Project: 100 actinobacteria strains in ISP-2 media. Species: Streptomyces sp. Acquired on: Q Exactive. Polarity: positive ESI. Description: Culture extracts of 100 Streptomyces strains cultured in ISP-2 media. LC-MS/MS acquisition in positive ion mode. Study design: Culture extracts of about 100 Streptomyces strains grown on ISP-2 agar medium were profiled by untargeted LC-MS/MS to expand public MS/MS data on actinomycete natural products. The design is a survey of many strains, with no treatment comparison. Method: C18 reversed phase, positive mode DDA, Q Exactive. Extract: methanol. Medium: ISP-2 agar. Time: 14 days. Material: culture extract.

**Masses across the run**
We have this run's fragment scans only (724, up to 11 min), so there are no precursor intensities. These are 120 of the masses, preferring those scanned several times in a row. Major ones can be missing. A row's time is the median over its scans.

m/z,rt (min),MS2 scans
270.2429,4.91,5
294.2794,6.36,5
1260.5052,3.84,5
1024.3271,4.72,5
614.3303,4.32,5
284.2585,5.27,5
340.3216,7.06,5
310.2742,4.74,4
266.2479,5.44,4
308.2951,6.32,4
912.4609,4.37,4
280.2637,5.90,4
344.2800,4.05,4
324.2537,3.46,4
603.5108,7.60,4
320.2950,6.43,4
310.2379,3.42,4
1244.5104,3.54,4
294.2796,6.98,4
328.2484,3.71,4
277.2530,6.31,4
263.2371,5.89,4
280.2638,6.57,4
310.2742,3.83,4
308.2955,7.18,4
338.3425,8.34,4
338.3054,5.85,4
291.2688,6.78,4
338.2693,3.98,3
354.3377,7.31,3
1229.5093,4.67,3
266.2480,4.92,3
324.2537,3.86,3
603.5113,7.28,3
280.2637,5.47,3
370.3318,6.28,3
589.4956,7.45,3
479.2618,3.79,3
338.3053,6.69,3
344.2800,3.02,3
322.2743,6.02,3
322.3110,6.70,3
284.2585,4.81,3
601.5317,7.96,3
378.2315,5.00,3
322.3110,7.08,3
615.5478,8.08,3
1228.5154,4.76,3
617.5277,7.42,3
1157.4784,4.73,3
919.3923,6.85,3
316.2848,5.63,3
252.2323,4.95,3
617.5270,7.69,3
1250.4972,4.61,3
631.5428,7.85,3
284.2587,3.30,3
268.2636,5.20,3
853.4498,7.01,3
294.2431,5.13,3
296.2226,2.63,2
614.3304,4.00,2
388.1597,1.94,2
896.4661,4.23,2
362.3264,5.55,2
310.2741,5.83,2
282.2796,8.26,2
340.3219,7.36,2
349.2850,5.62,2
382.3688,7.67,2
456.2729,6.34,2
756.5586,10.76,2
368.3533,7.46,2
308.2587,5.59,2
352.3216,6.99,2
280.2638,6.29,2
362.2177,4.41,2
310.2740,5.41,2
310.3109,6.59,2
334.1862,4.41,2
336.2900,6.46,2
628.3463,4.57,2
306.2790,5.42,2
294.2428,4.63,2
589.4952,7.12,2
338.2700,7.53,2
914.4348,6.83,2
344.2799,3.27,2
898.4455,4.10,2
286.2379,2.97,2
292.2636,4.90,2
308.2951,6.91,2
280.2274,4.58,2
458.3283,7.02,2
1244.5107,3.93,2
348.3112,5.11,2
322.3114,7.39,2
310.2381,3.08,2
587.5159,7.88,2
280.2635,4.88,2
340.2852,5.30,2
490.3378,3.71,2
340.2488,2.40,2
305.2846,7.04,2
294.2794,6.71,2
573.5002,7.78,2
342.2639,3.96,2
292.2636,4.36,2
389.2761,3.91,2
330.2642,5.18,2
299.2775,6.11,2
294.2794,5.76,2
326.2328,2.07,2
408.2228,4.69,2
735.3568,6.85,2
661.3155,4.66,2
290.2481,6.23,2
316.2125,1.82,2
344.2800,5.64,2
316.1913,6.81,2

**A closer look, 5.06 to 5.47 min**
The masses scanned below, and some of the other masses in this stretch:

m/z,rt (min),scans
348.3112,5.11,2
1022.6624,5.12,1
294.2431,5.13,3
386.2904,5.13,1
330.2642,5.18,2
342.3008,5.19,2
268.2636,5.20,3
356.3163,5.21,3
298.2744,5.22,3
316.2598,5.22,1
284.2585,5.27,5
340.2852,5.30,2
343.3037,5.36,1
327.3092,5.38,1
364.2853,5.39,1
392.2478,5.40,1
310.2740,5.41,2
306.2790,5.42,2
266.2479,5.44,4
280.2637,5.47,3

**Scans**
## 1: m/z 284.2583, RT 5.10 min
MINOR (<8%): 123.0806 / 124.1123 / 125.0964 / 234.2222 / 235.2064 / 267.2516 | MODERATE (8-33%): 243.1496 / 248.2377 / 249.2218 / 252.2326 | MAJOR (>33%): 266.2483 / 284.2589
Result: Ion C17H34NO2+, likely [M+H]+ of C17H33NO2; structure open.
Annotated peaks:
- 124.1123 C8H14N+ loss of C9H20O2
- 125.0964 C8H13O+ loss of C9H21NO
- 235.2064 C16H27O+
- 248.2377 C17H30N+ loss of 2 H2O
- 249.2218 C17H29O+ loss of H2O + NH3
- 252.2326 C16H30NO+ loss of CH4O
- 266.2483 C17H32NO+ loss of H2O
- 284.2589 C17H34NO2+ precursor
Ranked candidates for C17H33NO2 [M+H]+:
- 0.10 Streptoaminal-8n, CCCCCCCCC1CC(O)CC2(CCCCN2)O1
- 0.90 not listed

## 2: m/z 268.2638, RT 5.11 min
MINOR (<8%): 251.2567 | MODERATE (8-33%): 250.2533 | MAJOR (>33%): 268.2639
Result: The ion is C17H34NO+.
Annotated peaks:
- 250.2533 C17H32N+ loss of H2O
- 268.2639 C17H34NO+ precursor
Ranked candidates for C17H33NO [M+H]+:
- 0.05 3-hydroxyheptadecanenitrile, CCCCCCCCCCCCCCC(O)CC#N
- 0.05 CCCC1CCC2CCC(CCCCCC(C)O)N12
- 0.03 1-decyl-2,3,5,6,7,8-hexahydropyrrolizin-1-ol, CCCCCCCCCCC1(O)CCN2CCCC21
- 0.87 not listed

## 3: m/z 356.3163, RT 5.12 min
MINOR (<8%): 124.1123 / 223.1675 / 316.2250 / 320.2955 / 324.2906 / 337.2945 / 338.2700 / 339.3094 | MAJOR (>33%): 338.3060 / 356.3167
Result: Ion C21H42NO3+, likely [M+H]+ of C21H41NO3; structure open.
Annotated peaks:
- 124.1123 C8H14N+
- 320.2955 C21H38NO+ loss of 2 H2O
- 324.2906 C20H38NO2+ loss of CH4O
- 338.3060 C21H40NO2+ loss of H2O
- 356.3167 C21H42NO3+ precursor

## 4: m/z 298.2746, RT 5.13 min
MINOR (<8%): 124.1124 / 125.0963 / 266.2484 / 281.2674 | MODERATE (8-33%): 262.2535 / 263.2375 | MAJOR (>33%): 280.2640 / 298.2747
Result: The ion is C18H36NO2+.
Annotated peaks:
- 124.1124 C8H14N+ loss of C10H22O2
- 125.0963 C8H13O+ loss of C10H23NO
- 262.2535 C18H32N+ loss of 2 H2O
- 263.2375 C18H31O+ loss of H2O + NH3
- 266.2484 C17H32NO+ loss of CH4O
- 280.2640 C18H34NO+ loss of H2O
- 298.2747 C18H36NO2+ precursor

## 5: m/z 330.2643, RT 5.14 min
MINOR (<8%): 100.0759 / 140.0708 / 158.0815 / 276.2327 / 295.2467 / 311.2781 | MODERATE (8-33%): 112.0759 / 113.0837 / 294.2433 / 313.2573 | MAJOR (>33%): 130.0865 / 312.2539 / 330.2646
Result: Ion C18H36NO4+, likely [M+H]+ of C18H35NO4; structure open.
Annotated peaks:
- 100.0759 C5H10NO+
- 112.0759 C6H10NO+
- 130.0865 C6H12NO2+
- 276.2327 C18H30NO+ loss of 3 H2O
- 294.2433 C18H32NO2+ loss of 2 H2O
- 312.2539 C18H34NO3+ loss of H2O
- 330.2646 C18H36NO4+ precursor

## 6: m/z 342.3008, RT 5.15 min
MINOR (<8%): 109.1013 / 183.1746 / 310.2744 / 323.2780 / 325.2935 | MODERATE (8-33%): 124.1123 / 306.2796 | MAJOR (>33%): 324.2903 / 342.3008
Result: Ion C20H40NO3+, likely [M+H]+ of C20H39NO3; structure open.
Annotated peaks:
- 109.1013 C8H13+
- 124.1123 C8H14N+
- 183.1746 C12H23O+ loss of C8H17NO2
- 306.2796 C20H36NO+ loss of 2 H2O
- 310.2744 C19H36NO2+ loss of CH4O
- 324.2903 C20H38NO2+ loss of H2O
- 342.3008 C20H40NO3+ precursor

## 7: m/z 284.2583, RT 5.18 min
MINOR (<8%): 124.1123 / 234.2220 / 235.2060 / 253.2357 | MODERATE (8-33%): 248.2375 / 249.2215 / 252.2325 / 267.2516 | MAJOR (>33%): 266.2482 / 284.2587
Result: Ion C17H34NO2+, likely [M+H]+ of C17H33NO2; structure open.
Annotated peaks:
- 124.1123 C8H14N+ loss of C9H20O2
- 235.2060 C16H27O+
- 248.2375 C17H30N+ loss of 2 H2O
- 249.2215 C17H29O+ loss of H2O + NH3
- 252.2325 C16H30NO+ loss of CH4O
- 266.2482 C17H32NO+ loss of H2O
- 284.2587 C17H34NO2+ precursor
Ranked candidates for C17H33NO2 [M+H]+:
- 0.11 Streptoaminal-8n, CCCCCCCCC1CC(O)CC2(CCCCN2)O1
- 0.89 not listed

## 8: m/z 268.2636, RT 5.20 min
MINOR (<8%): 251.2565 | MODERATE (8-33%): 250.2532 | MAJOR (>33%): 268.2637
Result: The ion is C17H34NO+.
Annotated peaks:
- 250.2532 C17H32N+ loss of H2O
- 268.2637 C17H34NO+ precursor
Ranked candidates for C17H33NO [M+H]+:
- 0.05 3-hydroxyheptadecanenitrile, CCCCCCCCCCCCCCC(O)CC#N
- 0.05 CCCC1CCC2CCC(CCCCCC(C)O)N12
- 0.90 not listed

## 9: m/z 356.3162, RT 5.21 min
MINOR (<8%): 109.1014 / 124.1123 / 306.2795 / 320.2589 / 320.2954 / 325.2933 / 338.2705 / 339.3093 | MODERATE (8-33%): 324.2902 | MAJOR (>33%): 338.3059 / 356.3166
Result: Ion C21H42NO3+, likely [M+H]+ of C21H41NO3; structure open.
Annotated peaks:
- 109.1014 C8H13+
- 124.1123 C8H14N+
- 306.2795 C20H36NO+
- 320.2954 C21H38NO+ loss of 2 H2O
- 324.2902 C20H38NO2+ loss of CH4O
- 338.3059 C21H40NO2+ loss of H2O
- 356.3166 C21H42NO3+ precursor

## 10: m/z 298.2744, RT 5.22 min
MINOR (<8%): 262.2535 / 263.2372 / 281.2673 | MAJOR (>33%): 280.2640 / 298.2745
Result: The ion is C18H36NO2+.
Annotated peaks:
- 262.2535 C18H32N+ loss of 2 H2O
- 263.2372 C18H31O+ loss of H2O + NH3
- 280.2640 C18H34NO+ loss of H2O
- 298.2745 C18H36NO2+ precursor

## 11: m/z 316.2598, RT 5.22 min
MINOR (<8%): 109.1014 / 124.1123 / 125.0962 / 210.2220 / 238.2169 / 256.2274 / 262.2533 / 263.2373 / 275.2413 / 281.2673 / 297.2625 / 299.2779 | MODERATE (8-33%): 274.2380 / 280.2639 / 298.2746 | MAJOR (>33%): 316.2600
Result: Low-mass fragments fit 125.0962 C8H13O+, 124.1123 C8H14N+. No confident formula. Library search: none.

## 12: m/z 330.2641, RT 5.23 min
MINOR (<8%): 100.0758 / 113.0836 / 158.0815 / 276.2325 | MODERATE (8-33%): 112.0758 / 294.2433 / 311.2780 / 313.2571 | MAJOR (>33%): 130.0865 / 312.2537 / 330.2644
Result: Ion C18H36NO4+, likely [M+H]+ of C18H35NO4; structure open.
Annotated peaks:
- 112.0758 C6H10NO+
- 130.0865 C6H12NO2+
- 276.2325 C18H30NO+ loss of 3 H2O
- 294.2433 C18H32NO2+ loss of 2 H2O
- 312.2537 C18H34NO3+ loss of H2O
- 330.2644 C18H36NO4+ precursor

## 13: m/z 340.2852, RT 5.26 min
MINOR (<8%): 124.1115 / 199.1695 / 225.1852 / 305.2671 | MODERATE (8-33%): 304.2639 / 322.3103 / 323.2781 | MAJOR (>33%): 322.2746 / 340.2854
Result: Ion C20H38NO3+, likely [M+H]+ of C20H37NO3; structure open.
Annotated peaks:
- 124.1115 C8H14N+
- 225.1852 C14H25O2+ loss of C6H13NO
- 304.2639 C20H34NO+ loss of 2 H2O
- 322.2746 C20H36NO2+ loss of H2O
- 340.2854 C20H38NO3+ precursor

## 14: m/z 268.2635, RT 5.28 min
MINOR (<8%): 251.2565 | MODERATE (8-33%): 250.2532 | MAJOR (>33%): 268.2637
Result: The ion is C17H34NO+.
Annotated peaks:
- 250.2532 C17H32N+ loss of H2O
- 268.2637 C17H34NO+ precursor
Ranked candidates for C17H33NO [M+H]+:
- 0.05 3-hydroxyheptadecanenitrile, CCCCCCCCCCCCCCC(O)CC#N
- 0.05 CCCC1CCC2CCC(CCCCCC(C)O)N12
- 0.90 not listed

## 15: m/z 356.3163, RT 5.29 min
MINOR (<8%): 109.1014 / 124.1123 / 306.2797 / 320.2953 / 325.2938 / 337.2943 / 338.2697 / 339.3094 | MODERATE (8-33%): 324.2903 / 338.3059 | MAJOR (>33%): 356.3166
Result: Ion C21H42NO3+, likely [M+H]+ of C21H41NO3; structure open.
Annotated peaks:
- 109.1014 C8H13+
- 124.1123 C8H14N+
- 306.2797 C20H36NO+
- 320.2953 C21H38NO+ loss of 2 H2O
- 324.2903 C20H38NO2+ loss of CH4O
- 338.3059 C21H40NO2+ loss of H2O
- 356.3166 C21H42NO3+ precursor

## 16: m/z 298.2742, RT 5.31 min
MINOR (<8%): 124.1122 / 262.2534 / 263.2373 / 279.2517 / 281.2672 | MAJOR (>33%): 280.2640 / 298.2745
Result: A weak lead: SPB 18:2;O2, C18H35NO2, [M+H]+.
Annotated peaks:
- 124.1122 C8H14N+ loss of C10H22O2
- 262.2534 C18H32N+ loss of 2 H2O
- 263.2373 C18H31O+ loss of H2O + NH3
- 280.2640 C18H34NO+ loss of H2O
- 298.2745 C18H36NO2+ precursor

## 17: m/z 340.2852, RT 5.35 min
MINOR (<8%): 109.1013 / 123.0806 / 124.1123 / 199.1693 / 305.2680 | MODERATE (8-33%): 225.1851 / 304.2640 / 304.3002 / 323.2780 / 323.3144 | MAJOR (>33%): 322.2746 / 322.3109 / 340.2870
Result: Ion C20H38NO3+, likely [M+H]+ of C20H37NO3; structure open.
Annotated peaks:
- 124.1123 C8H14N+
- 225.1851 C14H25O2+ loss of C6H13NO
- 304.2640 C20H34NO+ loss of 2 H2O
- 322.2746 C20H36NO2+ loss of H2O
- 340.2870 C20H38NO3+ precursor

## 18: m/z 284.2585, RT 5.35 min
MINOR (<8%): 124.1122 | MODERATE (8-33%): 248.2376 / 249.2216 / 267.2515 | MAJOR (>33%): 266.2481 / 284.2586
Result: The ion is C17H34NO2+.
Annotated peaks:
- 124.1122 C8H14N+ loss of C9H20O2
- 248.2376 C17H30N+ loss of 2 H2O
- 249.2216 C17H29O+ loss of H2O + NH3
- 266.2481 C17H32NO+ loss of H2O
- 284.2586 C17H34NO2+ precursor

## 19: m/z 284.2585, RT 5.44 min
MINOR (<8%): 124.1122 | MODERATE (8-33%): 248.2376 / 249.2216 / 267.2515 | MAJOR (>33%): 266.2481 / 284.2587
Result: The ion is C17H34NO2+.
Annotated peaks:
- 124.1122 C8H14N+ loss of C9H20O2
- 248.2376 C17H30N+ loss of 2 H2O
- 249.2216 C17H29O+ loss of H2O + NH3
- 266.2481 C17H32NO+ loss of H2O
- 284.2587 C17H34NO2+ precursor

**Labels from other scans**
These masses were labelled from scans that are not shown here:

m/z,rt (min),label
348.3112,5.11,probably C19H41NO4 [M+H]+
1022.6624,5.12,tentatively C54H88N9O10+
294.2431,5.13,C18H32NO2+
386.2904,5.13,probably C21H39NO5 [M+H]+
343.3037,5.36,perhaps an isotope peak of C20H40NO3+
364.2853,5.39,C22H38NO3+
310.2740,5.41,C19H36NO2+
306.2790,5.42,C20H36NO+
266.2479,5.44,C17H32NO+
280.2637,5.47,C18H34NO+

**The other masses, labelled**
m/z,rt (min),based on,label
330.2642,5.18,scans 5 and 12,probably C18H35NO4 [M+H]+
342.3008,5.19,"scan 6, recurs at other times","probably C20H39NO3 [M+H]+ (perhaps background, or a peak's tail)"
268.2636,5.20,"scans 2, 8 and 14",C17H34NO+
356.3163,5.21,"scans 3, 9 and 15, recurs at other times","probably C21H41NO3 [M+H]+ (perhaps background, or a peak's tail)"
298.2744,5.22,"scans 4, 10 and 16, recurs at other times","tentatively SPB 18:2;O2, C18H35NO2 [M+H]+ (perhaps background, or a peak's tail)"
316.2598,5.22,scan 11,unlabelled
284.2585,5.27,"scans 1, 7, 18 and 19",probably C17H33NO2 [M+H]+
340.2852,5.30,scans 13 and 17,probably C20H37NO3 [M+H]+
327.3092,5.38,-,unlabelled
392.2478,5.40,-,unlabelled